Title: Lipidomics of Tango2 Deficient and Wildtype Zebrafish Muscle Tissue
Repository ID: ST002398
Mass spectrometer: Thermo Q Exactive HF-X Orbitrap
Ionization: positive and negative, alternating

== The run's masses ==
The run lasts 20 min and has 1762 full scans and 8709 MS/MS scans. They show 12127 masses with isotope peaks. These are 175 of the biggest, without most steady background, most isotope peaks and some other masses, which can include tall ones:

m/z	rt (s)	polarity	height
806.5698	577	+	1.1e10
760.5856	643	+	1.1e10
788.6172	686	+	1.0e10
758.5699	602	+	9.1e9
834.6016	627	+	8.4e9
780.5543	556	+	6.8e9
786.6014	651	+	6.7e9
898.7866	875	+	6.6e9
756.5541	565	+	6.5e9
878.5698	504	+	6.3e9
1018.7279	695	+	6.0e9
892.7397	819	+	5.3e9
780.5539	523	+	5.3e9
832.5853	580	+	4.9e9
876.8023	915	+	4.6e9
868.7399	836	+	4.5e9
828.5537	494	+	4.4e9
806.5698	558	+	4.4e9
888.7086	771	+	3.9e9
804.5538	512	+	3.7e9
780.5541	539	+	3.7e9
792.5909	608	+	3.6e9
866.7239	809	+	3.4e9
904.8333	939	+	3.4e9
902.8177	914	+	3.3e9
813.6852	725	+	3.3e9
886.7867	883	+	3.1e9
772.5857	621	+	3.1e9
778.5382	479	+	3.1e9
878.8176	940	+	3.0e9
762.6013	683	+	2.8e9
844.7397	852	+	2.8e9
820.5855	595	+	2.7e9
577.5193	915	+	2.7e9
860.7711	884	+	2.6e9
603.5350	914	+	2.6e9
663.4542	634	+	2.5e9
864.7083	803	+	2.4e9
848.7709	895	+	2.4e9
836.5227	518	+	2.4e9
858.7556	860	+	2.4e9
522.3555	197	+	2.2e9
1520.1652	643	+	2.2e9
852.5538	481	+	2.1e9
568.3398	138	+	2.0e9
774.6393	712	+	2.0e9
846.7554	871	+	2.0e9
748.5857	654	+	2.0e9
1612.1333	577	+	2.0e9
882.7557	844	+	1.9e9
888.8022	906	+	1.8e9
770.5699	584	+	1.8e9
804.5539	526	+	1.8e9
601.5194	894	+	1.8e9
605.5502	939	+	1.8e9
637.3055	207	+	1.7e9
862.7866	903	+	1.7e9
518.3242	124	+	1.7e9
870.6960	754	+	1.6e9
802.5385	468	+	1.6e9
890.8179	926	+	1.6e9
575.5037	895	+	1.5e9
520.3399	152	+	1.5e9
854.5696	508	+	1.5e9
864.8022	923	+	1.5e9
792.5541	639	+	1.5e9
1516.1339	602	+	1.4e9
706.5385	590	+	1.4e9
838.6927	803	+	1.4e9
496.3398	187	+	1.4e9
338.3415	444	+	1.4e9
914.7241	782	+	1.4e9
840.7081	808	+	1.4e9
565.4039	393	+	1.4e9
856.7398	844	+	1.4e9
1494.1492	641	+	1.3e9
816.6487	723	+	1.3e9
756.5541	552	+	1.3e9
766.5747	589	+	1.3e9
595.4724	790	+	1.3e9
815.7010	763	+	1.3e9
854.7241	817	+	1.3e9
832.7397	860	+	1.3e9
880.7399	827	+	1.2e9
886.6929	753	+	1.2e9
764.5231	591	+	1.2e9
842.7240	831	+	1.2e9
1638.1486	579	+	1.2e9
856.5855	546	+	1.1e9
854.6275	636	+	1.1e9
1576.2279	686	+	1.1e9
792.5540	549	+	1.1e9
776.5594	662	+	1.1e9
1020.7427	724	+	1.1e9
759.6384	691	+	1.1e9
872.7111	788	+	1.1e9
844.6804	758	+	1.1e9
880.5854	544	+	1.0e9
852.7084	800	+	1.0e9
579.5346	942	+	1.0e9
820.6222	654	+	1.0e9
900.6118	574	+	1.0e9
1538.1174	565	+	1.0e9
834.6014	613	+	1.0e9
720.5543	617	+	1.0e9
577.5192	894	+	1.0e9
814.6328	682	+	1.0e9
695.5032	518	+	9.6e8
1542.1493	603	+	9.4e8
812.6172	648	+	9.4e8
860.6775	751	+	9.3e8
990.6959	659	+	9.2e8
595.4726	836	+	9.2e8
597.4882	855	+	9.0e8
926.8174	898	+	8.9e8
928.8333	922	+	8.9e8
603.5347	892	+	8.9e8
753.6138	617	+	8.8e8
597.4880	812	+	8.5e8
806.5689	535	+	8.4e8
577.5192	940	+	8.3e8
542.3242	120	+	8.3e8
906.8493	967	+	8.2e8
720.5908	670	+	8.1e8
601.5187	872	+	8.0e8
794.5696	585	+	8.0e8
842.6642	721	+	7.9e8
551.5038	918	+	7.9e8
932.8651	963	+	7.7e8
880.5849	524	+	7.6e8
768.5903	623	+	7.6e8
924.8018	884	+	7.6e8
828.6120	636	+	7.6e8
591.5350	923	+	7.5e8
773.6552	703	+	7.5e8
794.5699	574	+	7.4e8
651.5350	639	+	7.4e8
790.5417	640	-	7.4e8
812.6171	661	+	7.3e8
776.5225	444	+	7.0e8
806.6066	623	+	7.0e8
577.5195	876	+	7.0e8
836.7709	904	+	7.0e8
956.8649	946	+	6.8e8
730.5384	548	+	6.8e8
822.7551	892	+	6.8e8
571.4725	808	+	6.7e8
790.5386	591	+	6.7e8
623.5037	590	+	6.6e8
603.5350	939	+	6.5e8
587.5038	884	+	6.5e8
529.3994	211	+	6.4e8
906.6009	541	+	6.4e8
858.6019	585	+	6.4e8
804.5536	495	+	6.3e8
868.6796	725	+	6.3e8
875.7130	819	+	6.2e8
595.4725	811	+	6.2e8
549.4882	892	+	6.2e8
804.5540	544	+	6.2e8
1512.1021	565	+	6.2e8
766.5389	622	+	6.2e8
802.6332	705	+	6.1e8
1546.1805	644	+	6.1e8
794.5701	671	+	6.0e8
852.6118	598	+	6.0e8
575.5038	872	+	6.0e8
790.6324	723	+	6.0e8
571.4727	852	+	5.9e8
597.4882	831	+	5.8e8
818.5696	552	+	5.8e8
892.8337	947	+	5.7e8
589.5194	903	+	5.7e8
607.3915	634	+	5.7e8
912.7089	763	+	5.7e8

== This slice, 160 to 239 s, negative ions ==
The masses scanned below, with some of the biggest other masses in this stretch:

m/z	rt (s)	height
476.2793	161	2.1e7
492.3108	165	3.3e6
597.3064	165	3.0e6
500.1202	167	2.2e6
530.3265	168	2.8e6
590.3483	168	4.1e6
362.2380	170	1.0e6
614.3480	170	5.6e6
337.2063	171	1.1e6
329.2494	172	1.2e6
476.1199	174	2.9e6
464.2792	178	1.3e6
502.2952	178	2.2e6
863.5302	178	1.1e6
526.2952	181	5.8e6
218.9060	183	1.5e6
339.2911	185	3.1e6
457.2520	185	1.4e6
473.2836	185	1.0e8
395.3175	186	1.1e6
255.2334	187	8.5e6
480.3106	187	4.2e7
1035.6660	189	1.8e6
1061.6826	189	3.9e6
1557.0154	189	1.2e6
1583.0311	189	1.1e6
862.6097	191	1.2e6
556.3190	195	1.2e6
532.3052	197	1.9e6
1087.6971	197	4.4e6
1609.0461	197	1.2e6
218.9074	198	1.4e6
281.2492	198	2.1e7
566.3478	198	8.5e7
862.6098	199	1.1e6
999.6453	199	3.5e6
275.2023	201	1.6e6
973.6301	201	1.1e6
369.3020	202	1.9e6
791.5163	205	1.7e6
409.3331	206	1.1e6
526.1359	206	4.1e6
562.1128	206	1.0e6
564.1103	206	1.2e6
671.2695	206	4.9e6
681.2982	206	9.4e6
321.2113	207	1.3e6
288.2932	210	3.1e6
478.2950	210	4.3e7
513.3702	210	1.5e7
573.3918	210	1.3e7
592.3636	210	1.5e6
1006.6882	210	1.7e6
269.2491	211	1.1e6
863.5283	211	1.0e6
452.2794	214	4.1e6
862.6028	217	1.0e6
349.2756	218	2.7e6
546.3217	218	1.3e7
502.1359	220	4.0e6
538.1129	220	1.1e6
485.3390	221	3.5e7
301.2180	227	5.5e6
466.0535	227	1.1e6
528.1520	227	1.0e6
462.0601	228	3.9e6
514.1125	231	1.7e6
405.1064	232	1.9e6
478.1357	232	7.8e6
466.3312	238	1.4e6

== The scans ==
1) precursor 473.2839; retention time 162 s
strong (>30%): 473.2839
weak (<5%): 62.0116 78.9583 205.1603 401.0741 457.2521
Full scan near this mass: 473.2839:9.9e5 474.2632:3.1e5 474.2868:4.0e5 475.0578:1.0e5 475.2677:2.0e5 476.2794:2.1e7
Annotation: Ion C28H42O4P-, likely [M-H]- of C28H43O4P; structure open.
Peak assignments:
473.2839: C28H42O4P- precursor
457.2521: C27H38O4P- loss of CH4
205.1603: C14H21O-
Chance of each structure for C28H43O4P [M-H]-:
0.35 CC(C)(C)CC(C)(C)c1ccc(OP(=O)(O)Oc2ccc(C(C)(C)CC(C)(C)C)cc2)cc1
0.14 bis(2,4-ditert-butylphenyl) hydrogen phosphate, CC(C)(C)c1ccc(OP(=O)(O)Oc2ccc(C(C)(C)C)cc2C(C)(C)C)c(C(C)(C)C)c1
0.07 bis(4-octylphenyl) hydrogen phosphate, CCCCCCCCc1ccc(OP(=O)(O)Oc2ccc(CCCCCCCC)cc2)cc1
0.06 bis(2,6-dibutylphenyl) hydrogen phosphate, CCCCc1cccc(CCCC)c1OP(=O)(O)Oc1c(CCCC)cccc1CCCC
0.03 bis(2-octylphenyl) hydrogen phosphate, CCCCCCCCc1ccccc1OP(=O)(O)Oc1ccccc1CCCCCCCC
0.35 not listed

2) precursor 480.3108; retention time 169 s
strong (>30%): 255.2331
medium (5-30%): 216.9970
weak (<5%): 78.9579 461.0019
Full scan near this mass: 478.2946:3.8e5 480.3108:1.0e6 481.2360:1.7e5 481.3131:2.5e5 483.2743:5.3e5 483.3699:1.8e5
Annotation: Ion C23H47NO7P-, likely [M-H]- of C23H48NO7P; structure open.
Peak assignments:
255.2331: C16H31O2-

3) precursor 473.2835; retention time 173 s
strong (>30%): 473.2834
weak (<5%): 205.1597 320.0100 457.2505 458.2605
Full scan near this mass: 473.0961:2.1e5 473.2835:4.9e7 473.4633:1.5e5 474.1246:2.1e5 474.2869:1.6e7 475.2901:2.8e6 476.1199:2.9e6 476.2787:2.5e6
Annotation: Tentative composition C28H42O4P-. This scan alone may not settle the call.
Peak assignments:
473.2834: C28H42O4P- precursor
458.2605: C27H39O4P-•
205.1597: C14H21O-
Chance of each structure for C28H43O4P [M-H]-:
0.28 CC(C)(C)CC(C)(C)c1ccc(OP(=O)(O)Oc2ccc(C(C)(C)CC(C)(C)C)cc2)cc1
0.12 bis(2,4-ditert-butylphenyl) hydrogen phosphate, CC(C)(C)c1ccc(OP(=O)(O)Oc2ccc(C(C)(C)C)cc2C(C)(C)C)c(C(C)(C)C)c1
0.06 bis(4-octylphenyl) hydrogen phosphate, CCCCCCCCc1ccc(OP(=O)(O)Oc2ccc(CCCCCCCC)cc2)cc1
0.05 bis(2,6-dibutylphenyl) hydrogen phosphate, CCCCc1cccc(CCCC)c1OP(=O)(O)Oc1c(CCCC)cccc1CCCC
0.49 not listed

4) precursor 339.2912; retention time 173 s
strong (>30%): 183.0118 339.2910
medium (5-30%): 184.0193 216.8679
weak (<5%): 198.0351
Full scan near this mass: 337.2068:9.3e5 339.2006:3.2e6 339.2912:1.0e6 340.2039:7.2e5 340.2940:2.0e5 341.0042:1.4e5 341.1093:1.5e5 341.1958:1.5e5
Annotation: Tentative composition C21H39O3-. This scan alone may not settle the call. The spectrum may be mixed.

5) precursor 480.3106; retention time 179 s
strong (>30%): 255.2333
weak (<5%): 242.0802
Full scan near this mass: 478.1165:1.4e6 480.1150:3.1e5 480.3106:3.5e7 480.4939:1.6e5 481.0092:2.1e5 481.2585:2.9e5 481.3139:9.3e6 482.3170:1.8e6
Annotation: Ion C23H47NO7P-, likely [M-H]- of C23H48NO7P; structure open. Class: Glycerophospholipids.
Peak assignments:
255.2333: C16H31O2-

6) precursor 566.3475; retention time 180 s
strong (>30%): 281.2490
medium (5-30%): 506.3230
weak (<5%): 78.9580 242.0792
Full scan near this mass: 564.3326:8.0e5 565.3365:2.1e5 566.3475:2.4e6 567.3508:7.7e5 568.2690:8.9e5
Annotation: Ion C27H53NO9P-, likely [M+HCOO]- of C26H52NO7P; structure open. Class: Glycerophospholipids.
Peak assignments:
281.2490: C18H33O2-

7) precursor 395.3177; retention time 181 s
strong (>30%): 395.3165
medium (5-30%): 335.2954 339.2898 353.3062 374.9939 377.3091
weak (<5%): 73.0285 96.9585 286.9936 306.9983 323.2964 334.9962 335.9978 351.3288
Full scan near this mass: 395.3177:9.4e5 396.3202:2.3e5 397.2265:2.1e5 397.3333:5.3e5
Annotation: Composition C24H43O4-; not identified further.

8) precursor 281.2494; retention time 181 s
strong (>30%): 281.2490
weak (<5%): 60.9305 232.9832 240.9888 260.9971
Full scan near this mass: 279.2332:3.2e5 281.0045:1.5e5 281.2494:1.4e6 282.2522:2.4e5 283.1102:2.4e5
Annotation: Comes out with scan 6, which has this ion among its fragments, so it may be a piece broken off in the ion source. From this scan alone: Tentative composition C18H33O2-. This scan alone may not settle the call.

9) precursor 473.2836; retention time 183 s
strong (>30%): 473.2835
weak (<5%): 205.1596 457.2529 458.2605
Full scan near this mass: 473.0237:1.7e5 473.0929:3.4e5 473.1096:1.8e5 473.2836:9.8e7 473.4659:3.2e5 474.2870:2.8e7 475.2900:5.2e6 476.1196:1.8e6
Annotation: Tentative composition C28H42O4P-. This scan alone may not settle the call.

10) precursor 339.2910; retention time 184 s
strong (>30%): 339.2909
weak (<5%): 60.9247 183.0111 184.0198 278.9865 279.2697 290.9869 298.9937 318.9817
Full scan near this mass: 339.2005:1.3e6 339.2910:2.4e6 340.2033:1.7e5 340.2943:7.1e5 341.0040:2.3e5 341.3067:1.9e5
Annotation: Tentative composition C21H39O3-. This scan alone may not settle the call.

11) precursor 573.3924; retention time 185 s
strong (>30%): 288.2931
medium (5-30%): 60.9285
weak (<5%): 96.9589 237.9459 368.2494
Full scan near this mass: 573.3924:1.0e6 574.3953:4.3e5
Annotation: Ranked ion formulas (unconfirmed): C33H53N2O6-, score 0.13.

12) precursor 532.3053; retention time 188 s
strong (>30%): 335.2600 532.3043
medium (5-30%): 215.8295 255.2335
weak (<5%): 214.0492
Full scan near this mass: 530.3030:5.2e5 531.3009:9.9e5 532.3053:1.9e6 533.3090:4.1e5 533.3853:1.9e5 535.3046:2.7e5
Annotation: Tentative composition C26H47NO8P-.
Peak assignments:
532.3043: C26H47NO8P- precursor
335.2600: C21H35O3- loss of C5H12NO5P
255.2335: C16H31O2-
Chance of each structure for C26H48NO8P [M-H]-:
0.11 CCCCCc1cc(C)c(CCCCCCCCCCC(=O)OC(CO)COP(=O)(O)OCCN)o1 (in silico)
0.03 CCCCCc1cc(C)c(CCCCCCCCCCC(=O)OCC(O)COP(=O)(O)OCCN)o1 (in silico)
0.86 not listed

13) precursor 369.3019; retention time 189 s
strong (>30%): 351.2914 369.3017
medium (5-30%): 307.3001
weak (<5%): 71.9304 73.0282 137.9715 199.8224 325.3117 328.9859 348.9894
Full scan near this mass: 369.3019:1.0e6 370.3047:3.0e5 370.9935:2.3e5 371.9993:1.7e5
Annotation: Ranked ion formulas (unconfirmed): C22H41O4-, score 0.92. The first would be C22H42O4 as [M-H]-. Losses from the precursor: H2O to 351.2914.

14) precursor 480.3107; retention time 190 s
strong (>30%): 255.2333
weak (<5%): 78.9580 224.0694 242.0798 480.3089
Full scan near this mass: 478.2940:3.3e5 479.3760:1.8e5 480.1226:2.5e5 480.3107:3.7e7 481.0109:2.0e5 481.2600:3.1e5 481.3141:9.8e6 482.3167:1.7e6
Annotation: Ion C23H47NO7P-, likely [M-H]- of C23H48NO7P; structure open. Class: Glycerophospholipids.
Peak assignments:
480.3089: C23H47NO7P- precursor
255.2333: C16H31O2-

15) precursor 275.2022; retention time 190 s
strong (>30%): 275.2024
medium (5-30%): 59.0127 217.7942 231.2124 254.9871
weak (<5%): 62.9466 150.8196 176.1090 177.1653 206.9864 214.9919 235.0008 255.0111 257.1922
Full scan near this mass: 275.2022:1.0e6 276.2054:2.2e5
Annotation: Ion C18H27O2-, likely [M-H]- of C18H28O2; structure open.

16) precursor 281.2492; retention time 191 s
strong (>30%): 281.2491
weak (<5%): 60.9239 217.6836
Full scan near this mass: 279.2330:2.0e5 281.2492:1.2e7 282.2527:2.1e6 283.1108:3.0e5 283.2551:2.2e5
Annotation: Comes out with scan 6, whose fragments include this mass, so it may be a piece formed before the scan. Without that clue: Tentative composition C18H33O2-. This scan alone may not settle the call.

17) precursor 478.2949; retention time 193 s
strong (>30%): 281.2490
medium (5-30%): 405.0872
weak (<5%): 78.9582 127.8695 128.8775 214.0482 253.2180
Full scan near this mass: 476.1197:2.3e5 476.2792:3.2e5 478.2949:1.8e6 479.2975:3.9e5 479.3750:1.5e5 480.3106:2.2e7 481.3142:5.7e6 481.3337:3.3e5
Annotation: LPE 18:1, C23H46NO7P, [M-H]-; lysophosphatidylethanolamine by its class-specific fragments.
Peak assignments:
281.2490: C18H33O2- loss of C5H12NO5P

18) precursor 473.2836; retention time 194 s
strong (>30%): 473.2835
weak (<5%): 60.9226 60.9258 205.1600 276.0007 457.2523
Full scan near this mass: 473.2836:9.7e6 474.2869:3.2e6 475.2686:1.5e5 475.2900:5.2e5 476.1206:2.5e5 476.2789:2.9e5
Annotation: Tentative composition C28H42O4P-. This scan alone may not settle the call.
Peak assignments:
473.2835: C28H42O4P- precursor
457.2523: C27H38O4P- loss of CH4
205.1600: C14H21O-
Chance of each structure for C28H43O4P [M-H]-:
0.28 CC(C)(C)CC(C)(C)c1ccc(OP(=O)(O)Oc2ccc(C(C)(C)CC(C)(C)C)cc2)cc1
0.06 bis(2,4-ditert-butylphenyl) hydrogen phosphate, CC(C)(C)c1ccc(OP(=O)(O)Oc2ccc(C(C)(C)C)cc2C(C)(C)C)c(C(C)(C)C)c1
0.05 bis(4-octylphenyl) hydrogen phosphate, CCCCCCCCc1ccc(OP(=O)(O)Oc2ccc(CCCCCCCC)cc2)cc1
0.04 bis(2,3-dibutylphenyl) hydrogen phosphate, CCCCc1cccc(OP(=O)(O)Oc2cccc(CCCC)c2CCCC)c1CCCC
0.03 bis(2,6-dibutylphenyl) hydrogen phosphate, CCCCc1cccc(CCCC)c1OP(=O)(O)Oc1c(CCCC)cccc1CCCC
0.54 not listed

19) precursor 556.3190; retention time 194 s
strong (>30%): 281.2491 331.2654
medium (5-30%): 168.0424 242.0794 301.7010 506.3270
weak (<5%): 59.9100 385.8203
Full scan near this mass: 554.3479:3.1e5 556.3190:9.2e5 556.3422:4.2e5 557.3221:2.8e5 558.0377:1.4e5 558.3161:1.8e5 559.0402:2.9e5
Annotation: This mass peaks at the same time as that of scan 6, and together they fit one molecule, C26H52NO7P, as [M+HCOO]- there and [M+Cl]- here. A weak lead: LPC 18:1, C26H52NO7P, [M+Cl]-.
Peak assignments:
281.2491: C18H33O2-

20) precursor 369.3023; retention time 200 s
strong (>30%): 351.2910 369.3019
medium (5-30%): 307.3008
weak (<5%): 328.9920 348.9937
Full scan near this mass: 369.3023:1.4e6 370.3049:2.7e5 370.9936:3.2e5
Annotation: [M-H]- of C22H42O4; a weak lead is Docosanedioate, O=C(O)CCCCCCCCCCCCCCCCCCCCC(=O)O or something close to it. Class: Fatty Acyls.
Peak assignments:
369.3019: C22H41O4- precursor
351.2910: C22H39O3- loss of H2O
307.3008: C21H39O- loss of CH2O3

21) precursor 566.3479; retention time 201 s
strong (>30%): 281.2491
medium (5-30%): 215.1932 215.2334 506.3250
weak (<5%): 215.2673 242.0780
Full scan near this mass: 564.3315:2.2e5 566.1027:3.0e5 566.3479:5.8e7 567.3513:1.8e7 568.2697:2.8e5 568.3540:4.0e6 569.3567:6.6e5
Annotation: Comes out with scan 19, and the two masses fit one molecule, C26H52NO7P, as [M+Cl]- there and [M+HCOO]- here. Lipid: LPC 18:1 (C26H52NO7P, [M+HCOO]-). The chain is known only by its carbons and double bonds.
Peak assignments:
281.2491: C18H33O2-

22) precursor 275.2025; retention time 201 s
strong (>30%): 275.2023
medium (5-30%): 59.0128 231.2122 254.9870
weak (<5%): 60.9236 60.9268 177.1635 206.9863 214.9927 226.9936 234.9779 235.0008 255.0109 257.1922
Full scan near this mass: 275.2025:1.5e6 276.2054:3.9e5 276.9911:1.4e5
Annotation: Composition C18H27O2-; not identified further.

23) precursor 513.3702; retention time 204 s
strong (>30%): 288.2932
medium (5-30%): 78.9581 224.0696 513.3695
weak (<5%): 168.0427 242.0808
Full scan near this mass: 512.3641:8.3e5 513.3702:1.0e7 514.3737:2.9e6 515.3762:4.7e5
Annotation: Ranked ion formulas (unconfirmed): C23H53N4O6S-, score 0.46.

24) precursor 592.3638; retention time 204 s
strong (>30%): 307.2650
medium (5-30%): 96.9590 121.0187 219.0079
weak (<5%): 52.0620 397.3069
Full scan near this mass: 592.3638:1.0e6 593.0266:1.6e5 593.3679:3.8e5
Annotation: Probably LPC 20:2, C28H54NO7P, as [M+HCOO]-.
Peak assignments:
307.2650: C20H35O2-
219.0079: C7H8O6P-

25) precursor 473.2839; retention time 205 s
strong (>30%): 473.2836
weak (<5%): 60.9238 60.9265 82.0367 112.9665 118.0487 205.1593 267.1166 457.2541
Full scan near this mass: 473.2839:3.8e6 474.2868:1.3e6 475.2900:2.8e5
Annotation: Tentative composition C28H42O4P-. This scan alone may not settle the call.

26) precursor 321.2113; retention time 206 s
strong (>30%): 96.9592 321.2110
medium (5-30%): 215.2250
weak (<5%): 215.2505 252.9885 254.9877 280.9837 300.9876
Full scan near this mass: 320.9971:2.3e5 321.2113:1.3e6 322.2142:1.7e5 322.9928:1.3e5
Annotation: Ion C16H33O4S-, likely [M-H]- of C16H34O4S; structure open.

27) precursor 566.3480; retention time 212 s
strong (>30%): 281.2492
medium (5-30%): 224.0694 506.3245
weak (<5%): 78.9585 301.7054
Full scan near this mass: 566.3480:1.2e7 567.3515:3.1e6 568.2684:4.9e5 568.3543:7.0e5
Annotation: This mass peaks at the same time as that of scan 19, and the two masses fit one molecule, C26H52NO7P, as [M+Cl]- there and [M+HCOO]- here. LPC 18:1, C26H52NO7P, [M+HCOO]-; lysophosphatidylcholine by its class-specific fragments.
Peak assignments:
281.2492: C18H33O2-
224.0694: C7H15NO5P-

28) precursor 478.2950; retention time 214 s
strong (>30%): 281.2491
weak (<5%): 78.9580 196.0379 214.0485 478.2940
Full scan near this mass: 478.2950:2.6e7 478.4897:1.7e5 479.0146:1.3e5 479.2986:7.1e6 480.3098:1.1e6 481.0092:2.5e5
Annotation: Lipid: LPE 18:1 (C23H46NO7P, [M-H]-).
Peak assignments:
478.2940: C23H45NO7P- precursor
281.2491: C18H33O2- loss of C5H12NO5P

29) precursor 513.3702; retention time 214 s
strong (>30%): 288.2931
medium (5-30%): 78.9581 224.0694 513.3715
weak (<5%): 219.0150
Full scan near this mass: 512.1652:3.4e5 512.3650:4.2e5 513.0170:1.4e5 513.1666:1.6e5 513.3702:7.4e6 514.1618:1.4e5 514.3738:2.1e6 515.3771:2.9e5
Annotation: Ranked ion formulas (unconfirmed): C23H53N4O6S-, score 0.34.

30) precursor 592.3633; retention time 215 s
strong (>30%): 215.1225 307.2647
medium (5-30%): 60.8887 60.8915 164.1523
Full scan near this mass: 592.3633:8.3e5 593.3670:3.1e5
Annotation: Probably LPC 20:2, C28H54NO7P, as [M+HCOO]-.
Peak assignments:
307.2647: C20H35O2-

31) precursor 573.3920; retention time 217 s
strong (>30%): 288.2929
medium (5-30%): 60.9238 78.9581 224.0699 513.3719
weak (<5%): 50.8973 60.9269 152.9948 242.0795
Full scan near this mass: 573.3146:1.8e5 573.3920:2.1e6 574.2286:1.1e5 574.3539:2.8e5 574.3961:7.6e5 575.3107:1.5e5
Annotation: Ranked ion formulas (unconfirmed): C33H53N2O6-, score 0.61. The first would be C33H54N2O6 as [M-H]-. Assuming C33H53N2O6-: fragment formulas: 513.3719 C31H49N2O4-, 288.2929 C17H38NO2-. Losses from the precursor: C2H4O2 to 513.3719.

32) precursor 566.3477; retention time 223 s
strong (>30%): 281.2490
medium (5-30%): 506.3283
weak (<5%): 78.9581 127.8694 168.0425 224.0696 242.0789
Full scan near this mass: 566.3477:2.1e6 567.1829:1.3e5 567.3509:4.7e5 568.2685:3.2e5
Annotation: This mass peaks at the same time as that of scan 19, and the two masses fit one molecule, C26H52NO7P, as [M+Cl]- there and [M+HCOO]- here. LPC 18:1, C26H52NO7P, [M+HCOO]-; lysophosphatidylcholine by its class-specific fragments.
Peak assignments:
506.3283: C25H49NO7P- loss of C2H4O2
281.2490: C18H33O2-

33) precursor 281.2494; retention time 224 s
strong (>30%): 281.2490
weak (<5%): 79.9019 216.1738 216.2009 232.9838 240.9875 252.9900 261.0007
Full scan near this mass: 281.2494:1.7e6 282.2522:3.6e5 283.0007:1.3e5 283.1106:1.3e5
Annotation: This mass peaks at the same time as that of scan 21, whose fragments include this mass, so it may be a piece formed before the scan. Going by this scan only: Composition C18H33O2-; not identified further. May be an in-source fragment.

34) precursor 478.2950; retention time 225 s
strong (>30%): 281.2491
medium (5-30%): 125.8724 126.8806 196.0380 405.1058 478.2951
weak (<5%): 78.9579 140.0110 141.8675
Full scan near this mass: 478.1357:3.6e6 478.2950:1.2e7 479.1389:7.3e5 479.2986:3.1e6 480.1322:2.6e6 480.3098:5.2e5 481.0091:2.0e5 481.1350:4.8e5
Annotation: Level 3: LPE 18:1 | C23H46NO7P | [M-H]-.
Peak assignments:
478.2951: C23H45NO7P- precursor
281.2491: C18H33O2- loss of C5H12NO5P
196.0380: C5H11NO5P-

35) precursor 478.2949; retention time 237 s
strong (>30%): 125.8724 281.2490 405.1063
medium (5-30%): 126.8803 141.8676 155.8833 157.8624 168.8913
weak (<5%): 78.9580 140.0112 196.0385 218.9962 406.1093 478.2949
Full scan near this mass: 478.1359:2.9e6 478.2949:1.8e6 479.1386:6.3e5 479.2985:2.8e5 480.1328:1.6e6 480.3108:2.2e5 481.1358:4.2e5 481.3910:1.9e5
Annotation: Composition C23H45NO7P-; not identified further. Some main peaks are unassigned, so the spectrum may be mixed. The spectrum may be mixed.

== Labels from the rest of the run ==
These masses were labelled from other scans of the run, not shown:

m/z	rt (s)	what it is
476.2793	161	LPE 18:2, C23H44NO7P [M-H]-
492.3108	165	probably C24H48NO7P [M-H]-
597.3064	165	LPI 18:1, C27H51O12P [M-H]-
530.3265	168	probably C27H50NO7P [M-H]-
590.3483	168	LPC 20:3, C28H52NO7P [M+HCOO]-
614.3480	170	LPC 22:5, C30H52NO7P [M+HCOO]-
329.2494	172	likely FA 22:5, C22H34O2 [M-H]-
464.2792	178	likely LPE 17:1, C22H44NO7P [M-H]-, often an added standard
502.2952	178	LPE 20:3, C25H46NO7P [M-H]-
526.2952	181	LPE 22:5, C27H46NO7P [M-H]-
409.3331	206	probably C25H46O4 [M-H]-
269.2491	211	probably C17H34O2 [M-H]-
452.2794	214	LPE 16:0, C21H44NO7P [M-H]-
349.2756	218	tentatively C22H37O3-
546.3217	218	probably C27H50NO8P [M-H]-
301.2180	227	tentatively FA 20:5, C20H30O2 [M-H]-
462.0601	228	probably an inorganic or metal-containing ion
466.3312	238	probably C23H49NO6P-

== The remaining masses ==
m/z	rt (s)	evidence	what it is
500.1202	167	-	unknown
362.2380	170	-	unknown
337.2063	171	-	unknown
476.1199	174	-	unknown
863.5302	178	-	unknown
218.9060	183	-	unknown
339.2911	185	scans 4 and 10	tentatively C21H39O3- (the spectrum may be mixed)
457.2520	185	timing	probably an in-source fragment of the molecule that gives 473.2836 (C28H43O4P)
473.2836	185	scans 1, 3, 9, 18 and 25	probably C28H43O4P [M-H]-
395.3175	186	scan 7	probably C24H43O4-
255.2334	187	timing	probably an in-source fragment of the molecule that gives 480.3106 (C23H48NO7P)
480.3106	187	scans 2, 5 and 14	probably C23H48NO7P [M-H]-
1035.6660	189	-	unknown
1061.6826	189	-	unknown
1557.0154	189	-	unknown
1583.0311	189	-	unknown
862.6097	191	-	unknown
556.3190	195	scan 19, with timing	probably [M+Cl]- of the molecule that gives 566.3478 (LPC 18:1)
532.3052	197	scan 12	tentatively C26H47NO8P-
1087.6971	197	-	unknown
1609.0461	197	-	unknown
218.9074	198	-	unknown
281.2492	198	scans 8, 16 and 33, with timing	C18H33O2-, probably an in-source fragment of the molecule that gives 566.3478 (LPC 18:1)
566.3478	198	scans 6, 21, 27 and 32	LPC 18:1, C26H52NO7P [M+HCOO]-
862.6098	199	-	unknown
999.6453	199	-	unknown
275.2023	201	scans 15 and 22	probably C18H28O2 [M-H]-
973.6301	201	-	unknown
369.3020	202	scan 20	tentatively Docosanedioate or an isomer, C22H42O4 [M-H]-
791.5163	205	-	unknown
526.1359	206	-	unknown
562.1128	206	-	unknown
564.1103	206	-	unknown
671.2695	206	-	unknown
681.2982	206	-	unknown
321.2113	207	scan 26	probably C16H34O4S [M-H]-
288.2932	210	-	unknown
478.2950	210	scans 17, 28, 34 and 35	LPE 18:1, C23H46NO7P [M-H]-
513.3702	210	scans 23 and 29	unknown
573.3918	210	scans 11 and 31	unknown
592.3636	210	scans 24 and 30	likely LPC 20:2, C28H54NO7P [M+HCOO]-
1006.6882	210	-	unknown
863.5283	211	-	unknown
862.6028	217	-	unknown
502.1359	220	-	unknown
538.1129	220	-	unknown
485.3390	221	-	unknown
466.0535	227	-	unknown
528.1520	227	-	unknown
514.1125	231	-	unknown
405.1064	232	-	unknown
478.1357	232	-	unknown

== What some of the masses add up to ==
- At 185 s, 2 masses probably come from one molecule, C28H43O4P: 473.2836 [M-H]- and 457.2520 fragment.
- At 187 s, 2 masses probably come from one molecule, C23H48NO7P: 480.3106 [M-H]- and 255.2334 fragment.
- At 198 s, 3 masses probably come from one molecule, LPC 18:1 (C26H52NO7P): 566.3478 [M+HCOO]-, 556.3190 [M+Cl]- and 281.2492 fragment.